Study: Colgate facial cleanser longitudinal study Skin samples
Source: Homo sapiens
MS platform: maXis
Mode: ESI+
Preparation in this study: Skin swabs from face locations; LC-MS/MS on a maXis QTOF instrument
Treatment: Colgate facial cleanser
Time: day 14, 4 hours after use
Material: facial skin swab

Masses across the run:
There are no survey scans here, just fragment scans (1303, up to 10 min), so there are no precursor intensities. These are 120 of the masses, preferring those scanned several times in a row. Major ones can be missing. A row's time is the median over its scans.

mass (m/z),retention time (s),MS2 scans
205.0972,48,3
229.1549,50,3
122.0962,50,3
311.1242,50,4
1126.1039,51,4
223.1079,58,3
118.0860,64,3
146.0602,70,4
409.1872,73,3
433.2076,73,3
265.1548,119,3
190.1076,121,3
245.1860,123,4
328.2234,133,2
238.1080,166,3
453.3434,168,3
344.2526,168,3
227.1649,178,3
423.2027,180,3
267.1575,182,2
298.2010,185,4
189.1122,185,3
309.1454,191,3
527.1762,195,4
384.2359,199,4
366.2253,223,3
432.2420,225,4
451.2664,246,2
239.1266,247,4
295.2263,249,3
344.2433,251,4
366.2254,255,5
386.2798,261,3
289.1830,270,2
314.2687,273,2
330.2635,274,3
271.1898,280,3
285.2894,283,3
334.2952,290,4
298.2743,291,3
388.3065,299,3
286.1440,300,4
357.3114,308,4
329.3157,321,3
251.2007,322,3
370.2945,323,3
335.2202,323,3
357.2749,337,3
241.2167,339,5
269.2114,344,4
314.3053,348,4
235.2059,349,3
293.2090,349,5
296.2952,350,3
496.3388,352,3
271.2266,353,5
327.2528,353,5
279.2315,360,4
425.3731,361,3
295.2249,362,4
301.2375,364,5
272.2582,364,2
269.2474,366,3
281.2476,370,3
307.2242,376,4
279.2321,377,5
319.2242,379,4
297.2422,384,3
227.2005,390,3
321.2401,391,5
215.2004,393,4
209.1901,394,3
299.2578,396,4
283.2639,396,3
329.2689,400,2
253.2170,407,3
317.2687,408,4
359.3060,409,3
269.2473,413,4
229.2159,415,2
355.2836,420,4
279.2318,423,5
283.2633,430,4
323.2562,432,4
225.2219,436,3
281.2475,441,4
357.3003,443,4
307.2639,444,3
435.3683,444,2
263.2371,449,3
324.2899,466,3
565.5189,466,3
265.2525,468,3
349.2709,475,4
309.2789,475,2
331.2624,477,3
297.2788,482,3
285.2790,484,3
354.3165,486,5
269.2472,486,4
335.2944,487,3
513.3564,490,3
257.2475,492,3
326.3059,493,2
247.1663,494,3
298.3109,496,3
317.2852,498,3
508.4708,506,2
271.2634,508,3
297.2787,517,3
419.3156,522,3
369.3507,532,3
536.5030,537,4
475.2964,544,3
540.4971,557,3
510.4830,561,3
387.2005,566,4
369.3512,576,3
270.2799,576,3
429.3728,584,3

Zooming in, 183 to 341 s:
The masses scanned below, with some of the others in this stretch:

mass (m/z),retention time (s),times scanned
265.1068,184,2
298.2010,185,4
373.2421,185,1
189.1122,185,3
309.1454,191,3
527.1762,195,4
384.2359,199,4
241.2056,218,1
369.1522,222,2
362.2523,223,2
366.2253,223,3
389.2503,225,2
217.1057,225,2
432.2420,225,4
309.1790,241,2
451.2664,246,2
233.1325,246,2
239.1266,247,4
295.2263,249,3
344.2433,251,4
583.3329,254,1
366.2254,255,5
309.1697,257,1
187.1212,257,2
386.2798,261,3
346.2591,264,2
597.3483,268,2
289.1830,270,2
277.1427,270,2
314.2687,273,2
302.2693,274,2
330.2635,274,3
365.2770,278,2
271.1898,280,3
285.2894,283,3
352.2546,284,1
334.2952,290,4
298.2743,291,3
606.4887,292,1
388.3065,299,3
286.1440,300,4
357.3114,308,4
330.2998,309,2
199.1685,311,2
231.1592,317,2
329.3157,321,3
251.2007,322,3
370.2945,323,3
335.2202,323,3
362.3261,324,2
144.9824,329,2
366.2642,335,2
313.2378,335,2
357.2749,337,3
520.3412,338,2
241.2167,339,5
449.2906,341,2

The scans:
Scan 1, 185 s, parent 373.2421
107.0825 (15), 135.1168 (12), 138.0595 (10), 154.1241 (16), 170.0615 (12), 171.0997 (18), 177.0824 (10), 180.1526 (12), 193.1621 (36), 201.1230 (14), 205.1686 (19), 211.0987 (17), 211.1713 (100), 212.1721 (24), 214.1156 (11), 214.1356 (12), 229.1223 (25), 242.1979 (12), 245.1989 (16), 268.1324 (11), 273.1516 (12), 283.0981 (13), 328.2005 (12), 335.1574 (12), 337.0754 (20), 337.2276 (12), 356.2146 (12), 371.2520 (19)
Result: Precursor loses NH3 to 356.2146. Fragments with one fitting formula: 135.1168 C10H15+. No confident formula. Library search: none.

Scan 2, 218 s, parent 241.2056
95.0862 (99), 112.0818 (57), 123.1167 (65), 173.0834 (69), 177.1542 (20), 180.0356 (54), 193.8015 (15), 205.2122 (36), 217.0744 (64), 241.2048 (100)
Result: No confident formula. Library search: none.

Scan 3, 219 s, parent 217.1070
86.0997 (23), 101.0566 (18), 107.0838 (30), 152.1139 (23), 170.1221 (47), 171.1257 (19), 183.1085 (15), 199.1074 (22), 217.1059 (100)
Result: Best ion formula, uncertain: C10H17O5+. A better scan would help confirm this. Much of the strong signal is not assigned to this ion.

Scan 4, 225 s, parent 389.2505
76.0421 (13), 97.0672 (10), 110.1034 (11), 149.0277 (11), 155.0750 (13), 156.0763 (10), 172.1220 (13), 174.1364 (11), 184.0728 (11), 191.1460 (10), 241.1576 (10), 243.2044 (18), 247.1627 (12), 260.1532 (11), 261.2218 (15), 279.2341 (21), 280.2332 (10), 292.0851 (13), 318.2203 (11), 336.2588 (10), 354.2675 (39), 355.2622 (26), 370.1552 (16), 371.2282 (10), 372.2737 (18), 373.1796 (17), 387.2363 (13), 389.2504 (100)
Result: Precursor loses H2S to 355.2622. No confident formula. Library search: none.

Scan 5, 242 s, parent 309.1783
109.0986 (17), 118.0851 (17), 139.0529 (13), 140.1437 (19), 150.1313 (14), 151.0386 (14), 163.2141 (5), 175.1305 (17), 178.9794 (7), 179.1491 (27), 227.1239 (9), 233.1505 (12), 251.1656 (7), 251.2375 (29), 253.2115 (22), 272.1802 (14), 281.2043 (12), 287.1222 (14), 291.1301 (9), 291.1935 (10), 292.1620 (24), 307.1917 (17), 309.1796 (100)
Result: Fragments with one fitting formula: 140.1437 C9H18N+, 118.0851 C5H12NO2+. No confident formula. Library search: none.

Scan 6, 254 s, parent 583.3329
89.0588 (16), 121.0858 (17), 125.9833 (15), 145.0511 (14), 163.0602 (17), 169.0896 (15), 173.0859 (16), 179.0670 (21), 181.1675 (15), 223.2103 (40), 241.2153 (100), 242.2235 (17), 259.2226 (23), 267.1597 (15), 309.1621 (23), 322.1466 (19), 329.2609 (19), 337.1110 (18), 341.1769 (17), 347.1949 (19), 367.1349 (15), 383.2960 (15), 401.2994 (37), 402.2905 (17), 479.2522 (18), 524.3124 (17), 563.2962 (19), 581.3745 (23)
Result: Fragments with one fitting formula: 121.0858 C5H13O3+, 89.0588 C4H9O2+. No confident formula. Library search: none.

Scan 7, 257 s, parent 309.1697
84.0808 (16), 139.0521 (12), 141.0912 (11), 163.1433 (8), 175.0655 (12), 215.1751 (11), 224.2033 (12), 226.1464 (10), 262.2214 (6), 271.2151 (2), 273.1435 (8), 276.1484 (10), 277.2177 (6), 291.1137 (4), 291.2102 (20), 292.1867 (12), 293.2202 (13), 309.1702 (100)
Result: Fragments with one fitting formula: 163.1433 C7H19N2O2+, 84.0808 C5H10N+. No confident formula. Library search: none.

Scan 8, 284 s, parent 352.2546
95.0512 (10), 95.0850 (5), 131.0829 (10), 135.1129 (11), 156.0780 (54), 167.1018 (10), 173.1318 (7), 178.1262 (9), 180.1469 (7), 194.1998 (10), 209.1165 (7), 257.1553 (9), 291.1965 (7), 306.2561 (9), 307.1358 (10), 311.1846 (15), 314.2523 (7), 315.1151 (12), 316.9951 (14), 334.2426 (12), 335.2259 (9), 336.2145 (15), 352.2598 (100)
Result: Precursor loses H2O to 334.2426. Fragments with one fitting formula: 95.0850 C7H11+. No confident formula. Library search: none.

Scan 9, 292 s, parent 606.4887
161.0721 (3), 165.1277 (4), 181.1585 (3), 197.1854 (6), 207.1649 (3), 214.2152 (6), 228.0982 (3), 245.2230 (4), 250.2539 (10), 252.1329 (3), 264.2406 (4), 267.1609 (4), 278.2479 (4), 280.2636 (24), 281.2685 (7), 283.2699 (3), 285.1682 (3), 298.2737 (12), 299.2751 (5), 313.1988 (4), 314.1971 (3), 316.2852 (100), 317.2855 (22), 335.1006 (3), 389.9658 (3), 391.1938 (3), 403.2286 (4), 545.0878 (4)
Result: Formula candidates: C33H68NO8+ 0.09. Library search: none.

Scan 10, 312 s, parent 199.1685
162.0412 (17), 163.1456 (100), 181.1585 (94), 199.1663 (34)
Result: C12H23O2+; most likely C12H22O2 as [M+H]+. No structure assigned.

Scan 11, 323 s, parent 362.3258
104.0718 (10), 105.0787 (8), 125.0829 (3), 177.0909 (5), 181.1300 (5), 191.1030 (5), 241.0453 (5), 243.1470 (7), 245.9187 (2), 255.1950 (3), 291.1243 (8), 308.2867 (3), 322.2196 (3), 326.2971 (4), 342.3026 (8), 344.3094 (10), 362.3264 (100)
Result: Best ion formula, uncertain: C20H44NO4+. A better scan would help confirm this.

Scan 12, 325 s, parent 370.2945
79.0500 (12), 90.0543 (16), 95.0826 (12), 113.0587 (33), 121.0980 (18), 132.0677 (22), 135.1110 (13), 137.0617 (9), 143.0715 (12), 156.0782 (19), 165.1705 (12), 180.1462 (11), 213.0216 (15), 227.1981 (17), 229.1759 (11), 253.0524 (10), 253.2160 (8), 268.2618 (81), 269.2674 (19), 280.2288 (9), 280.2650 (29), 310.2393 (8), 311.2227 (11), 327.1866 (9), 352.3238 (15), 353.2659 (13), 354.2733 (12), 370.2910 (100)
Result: Precursor loses C3H9N to 311.2227. Formula candidates: C21H40NO4+ 0.87. Assuming C21H40NO4+: assigned ions: 353.2659 C21H37O4+, 311.2227 C18H31O4+, 310.2393 C18H32NO3+, 280.2650 C18H34NO+, 280.2288 C17H30NO2+, 268.2618 C17H34NO+, 253.2160 C16H29O2+, 113.0587 C6H9O2+, 90.0543 C3H8NO2+. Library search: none.

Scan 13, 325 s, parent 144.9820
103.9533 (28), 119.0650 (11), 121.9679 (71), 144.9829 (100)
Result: Best ion formula, uncertain: C5H2N2NaS+. A better scan would help confirm this. Much of the strong signal is not assigned to this ion.

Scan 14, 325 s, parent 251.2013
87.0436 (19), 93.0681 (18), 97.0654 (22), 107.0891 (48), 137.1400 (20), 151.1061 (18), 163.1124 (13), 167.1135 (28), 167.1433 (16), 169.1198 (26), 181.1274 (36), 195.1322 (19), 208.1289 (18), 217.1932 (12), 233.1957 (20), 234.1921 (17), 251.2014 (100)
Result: Ion formula C16H27O2+; adduct and structure open. A better scan would help confirm this. Much of the strong signal is not assigned to this ion.

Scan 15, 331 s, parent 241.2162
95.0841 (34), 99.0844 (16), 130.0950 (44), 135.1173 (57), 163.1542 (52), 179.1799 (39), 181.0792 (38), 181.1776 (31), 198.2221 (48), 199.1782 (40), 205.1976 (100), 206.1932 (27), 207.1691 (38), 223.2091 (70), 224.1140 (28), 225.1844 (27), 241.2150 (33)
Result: C15H29O2+; most likely C15H28O2 as [M+H]+. No structure assigned.

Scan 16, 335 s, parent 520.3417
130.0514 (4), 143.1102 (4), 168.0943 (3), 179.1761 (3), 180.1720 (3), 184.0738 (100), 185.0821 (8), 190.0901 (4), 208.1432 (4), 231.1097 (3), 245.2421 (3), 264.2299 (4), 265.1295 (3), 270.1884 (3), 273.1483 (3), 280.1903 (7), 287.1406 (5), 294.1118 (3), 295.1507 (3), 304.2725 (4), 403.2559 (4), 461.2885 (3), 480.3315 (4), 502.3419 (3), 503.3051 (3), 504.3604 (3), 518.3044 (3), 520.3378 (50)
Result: Tentatively the lipid LPC 18:2 (C26H50NO7P, [M+H]+). Confidence 0.65.
Annotated peaks:
- 520.3378 precursor
- 287.1406 C14H24O4P+
- 280.1903 C16H26NO3+
- 184.0738 C5H15NO4P+

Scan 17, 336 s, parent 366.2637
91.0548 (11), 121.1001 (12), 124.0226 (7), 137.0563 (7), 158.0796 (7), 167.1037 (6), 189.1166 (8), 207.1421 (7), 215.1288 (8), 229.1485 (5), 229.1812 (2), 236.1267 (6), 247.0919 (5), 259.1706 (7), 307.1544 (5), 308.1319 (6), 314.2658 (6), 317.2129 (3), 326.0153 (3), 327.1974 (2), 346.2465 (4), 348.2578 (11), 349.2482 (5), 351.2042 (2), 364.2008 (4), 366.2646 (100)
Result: Best ion formula, uncertain: C21H36NO4+.

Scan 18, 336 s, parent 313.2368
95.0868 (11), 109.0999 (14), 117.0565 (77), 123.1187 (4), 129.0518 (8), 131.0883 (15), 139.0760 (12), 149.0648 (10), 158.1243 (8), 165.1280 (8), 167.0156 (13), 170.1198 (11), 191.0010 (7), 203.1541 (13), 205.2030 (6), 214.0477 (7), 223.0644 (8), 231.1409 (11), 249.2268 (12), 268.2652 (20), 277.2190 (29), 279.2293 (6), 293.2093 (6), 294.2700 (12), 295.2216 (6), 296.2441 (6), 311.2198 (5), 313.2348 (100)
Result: Best ion formula, uncertain: C18H33O4+.

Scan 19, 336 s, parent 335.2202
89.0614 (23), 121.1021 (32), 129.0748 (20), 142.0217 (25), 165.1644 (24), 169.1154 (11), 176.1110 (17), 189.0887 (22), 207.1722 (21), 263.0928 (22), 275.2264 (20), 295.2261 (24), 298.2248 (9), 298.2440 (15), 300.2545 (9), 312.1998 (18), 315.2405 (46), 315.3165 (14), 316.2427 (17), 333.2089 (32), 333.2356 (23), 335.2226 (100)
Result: Best ion formula, uncertain: C20H31O4+. A better scan would help confirm this. Much of the strong signal is not assigned to this ion.

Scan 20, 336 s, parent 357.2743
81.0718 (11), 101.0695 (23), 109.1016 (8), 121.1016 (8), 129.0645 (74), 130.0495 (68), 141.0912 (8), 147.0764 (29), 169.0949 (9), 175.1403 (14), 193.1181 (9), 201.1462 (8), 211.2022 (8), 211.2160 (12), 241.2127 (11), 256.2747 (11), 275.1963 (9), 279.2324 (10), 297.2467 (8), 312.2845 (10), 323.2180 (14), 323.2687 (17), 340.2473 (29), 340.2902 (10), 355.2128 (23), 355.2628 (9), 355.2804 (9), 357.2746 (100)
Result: Likely Gln-C14:0, CCCCCCCCCCCCCC(=O)NC(CCC(N)=O)C(=O)O or a close isomer (C19H36N2O4, [M+H]+). Confidence 0.75.
Ranked candidates for C19H36N2O4 [M+H]+:
- Gln-C14:0, CCCCCCCCCCCCCC(=O)NC(CCC(N)=O)C(=O)O 43%
- 5-amino-5-oxo-4-(tetradecanoylamino)pentanoic acid, CCCCCCCCCCCCCC(=O)NC(CCC(=O)O)C(N)=O 5%
- ethyl (2S)-5-amino-2-(dodecanoylamino)-5-oxopentanoate, CCCCCCCCCCCC(=O)NC(CCC(N)=O)C(=O)OCC 3%
- none of these 49%
Annotated peaks:
- 357.2746 precursor
- 340.2473 C19H34NO4+ (loss of NH3)
- 279.2324 C18H31O2+ (loss of CH6N2O2)
- 275.1963 C13H27N2O4+ (loss of C6H10)
- 211.2160 C13H27N2+ (loss of C6H10O4)
- 193.1181 C7H17N2O4+ (loss of C12H20)
- 147.0764 C5H11N2O3+
- 141.0912 C8H13O2+
- 130.0495 C5H8NO3+
- 129.0645 C5H9N2O2+
- 121.1016 C9H13+
- 109.1016 C8H13+
- 101.0695 C4H9N2O+

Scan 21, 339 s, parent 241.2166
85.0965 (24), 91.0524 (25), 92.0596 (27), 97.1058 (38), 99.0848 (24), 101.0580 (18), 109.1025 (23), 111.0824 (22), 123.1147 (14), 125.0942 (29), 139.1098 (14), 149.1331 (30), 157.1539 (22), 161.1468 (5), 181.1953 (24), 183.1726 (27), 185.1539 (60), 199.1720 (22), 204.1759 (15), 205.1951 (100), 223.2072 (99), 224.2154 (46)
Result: Best ion formula, uncertain: C15H29O2+. A better scan would help confirm this.

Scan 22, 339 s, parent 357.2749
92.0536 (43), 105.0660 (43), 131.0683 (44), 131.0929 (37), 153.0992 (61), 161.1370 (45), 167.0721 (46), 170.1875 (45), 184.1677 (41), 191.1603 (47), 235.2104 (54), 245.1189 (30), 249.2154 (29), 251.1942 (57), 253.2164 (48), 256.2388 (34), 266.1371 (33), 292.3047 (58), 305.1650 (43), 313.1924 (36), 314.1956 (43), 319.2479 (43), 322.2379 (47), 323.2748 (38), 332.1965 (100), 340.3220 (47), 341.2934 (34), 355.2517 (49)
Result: Best ion formula, uncertain: C19H37N2O4+. A better scan would help confirm this. Much of the strong signal is not assigned to this ion.

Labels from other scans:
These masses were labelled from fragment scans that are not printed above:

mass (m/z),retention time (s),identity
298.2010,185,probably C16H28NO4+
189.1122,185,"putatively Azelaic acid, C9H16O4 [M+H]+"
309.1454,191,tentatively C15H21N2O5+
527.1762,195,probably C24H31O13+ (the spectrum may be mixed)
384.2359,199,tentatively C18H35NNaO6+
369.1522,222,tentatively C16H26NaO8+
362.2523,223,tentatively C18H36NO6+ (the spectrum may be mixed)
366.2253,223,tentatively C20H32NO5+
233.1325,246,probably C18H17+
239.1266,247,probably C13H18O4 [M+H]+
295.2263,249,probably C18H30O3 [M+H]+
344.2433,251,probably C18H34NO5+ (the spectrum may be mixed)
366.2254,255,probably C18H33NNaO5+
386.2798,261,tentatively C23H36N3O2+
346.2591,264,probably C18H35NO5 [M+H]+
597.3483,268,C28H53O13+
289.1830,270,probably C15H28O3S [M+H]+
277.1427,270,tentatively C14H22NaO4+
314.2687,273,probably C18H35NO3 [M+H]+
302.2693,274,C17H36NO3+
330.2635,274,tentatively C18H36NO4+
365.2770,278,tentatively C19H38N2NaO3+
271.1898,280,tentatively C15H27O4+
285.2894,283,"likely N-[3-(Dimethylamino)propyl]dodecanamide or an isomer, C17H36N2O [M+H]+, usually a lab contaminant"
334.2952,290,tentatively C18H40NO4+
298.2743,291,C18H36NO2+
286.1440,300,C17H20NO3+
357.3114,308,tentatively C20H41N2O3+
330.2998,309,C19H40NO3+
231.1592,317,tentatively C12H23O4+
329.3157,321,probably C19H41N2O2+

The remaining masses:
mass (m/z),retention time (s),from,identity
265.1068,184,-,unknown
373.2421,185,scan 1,unknown
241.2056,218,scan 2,unknown
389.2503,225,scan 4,unknown
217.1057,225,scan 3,tentatively C10H17O5+ (the spectrum may be mixed)
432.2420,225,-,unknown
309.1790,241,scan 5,unknown
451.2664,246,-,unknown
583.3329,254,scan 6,unknown
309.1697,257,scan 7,unknown
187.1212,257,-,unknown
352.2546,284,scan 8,unknown
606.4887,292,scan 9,unknown
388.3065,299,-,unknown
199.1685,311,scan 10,probably C12H22O2 [M+H]+
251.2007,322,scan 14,probably C16H27O2+ (the spectrum may be mixed)
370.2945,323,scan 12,unknown
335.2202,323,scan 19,tentatively C20H31O4+ (the spectrum may be mixed)
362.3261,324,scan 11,tentatively C20H44NO4+
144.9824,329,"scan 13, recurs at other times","tentatively C5H2N2NaS+ (the spectrum may be mixed) (perhaps background, or a peak's tail)"
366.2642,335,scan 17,tentatively C21H36NO4+
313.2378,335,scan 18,tentatively C18H33O4+
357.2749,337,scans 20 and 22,"likely Gln-C14:0 or an isomer, C19H36N2O4 [M+H]+"
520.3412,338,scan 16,"tentatively LPC 18:2, C26H50NO7P [M+H]+"
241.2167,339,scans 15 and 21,probably C15H28O2 [M+H]+
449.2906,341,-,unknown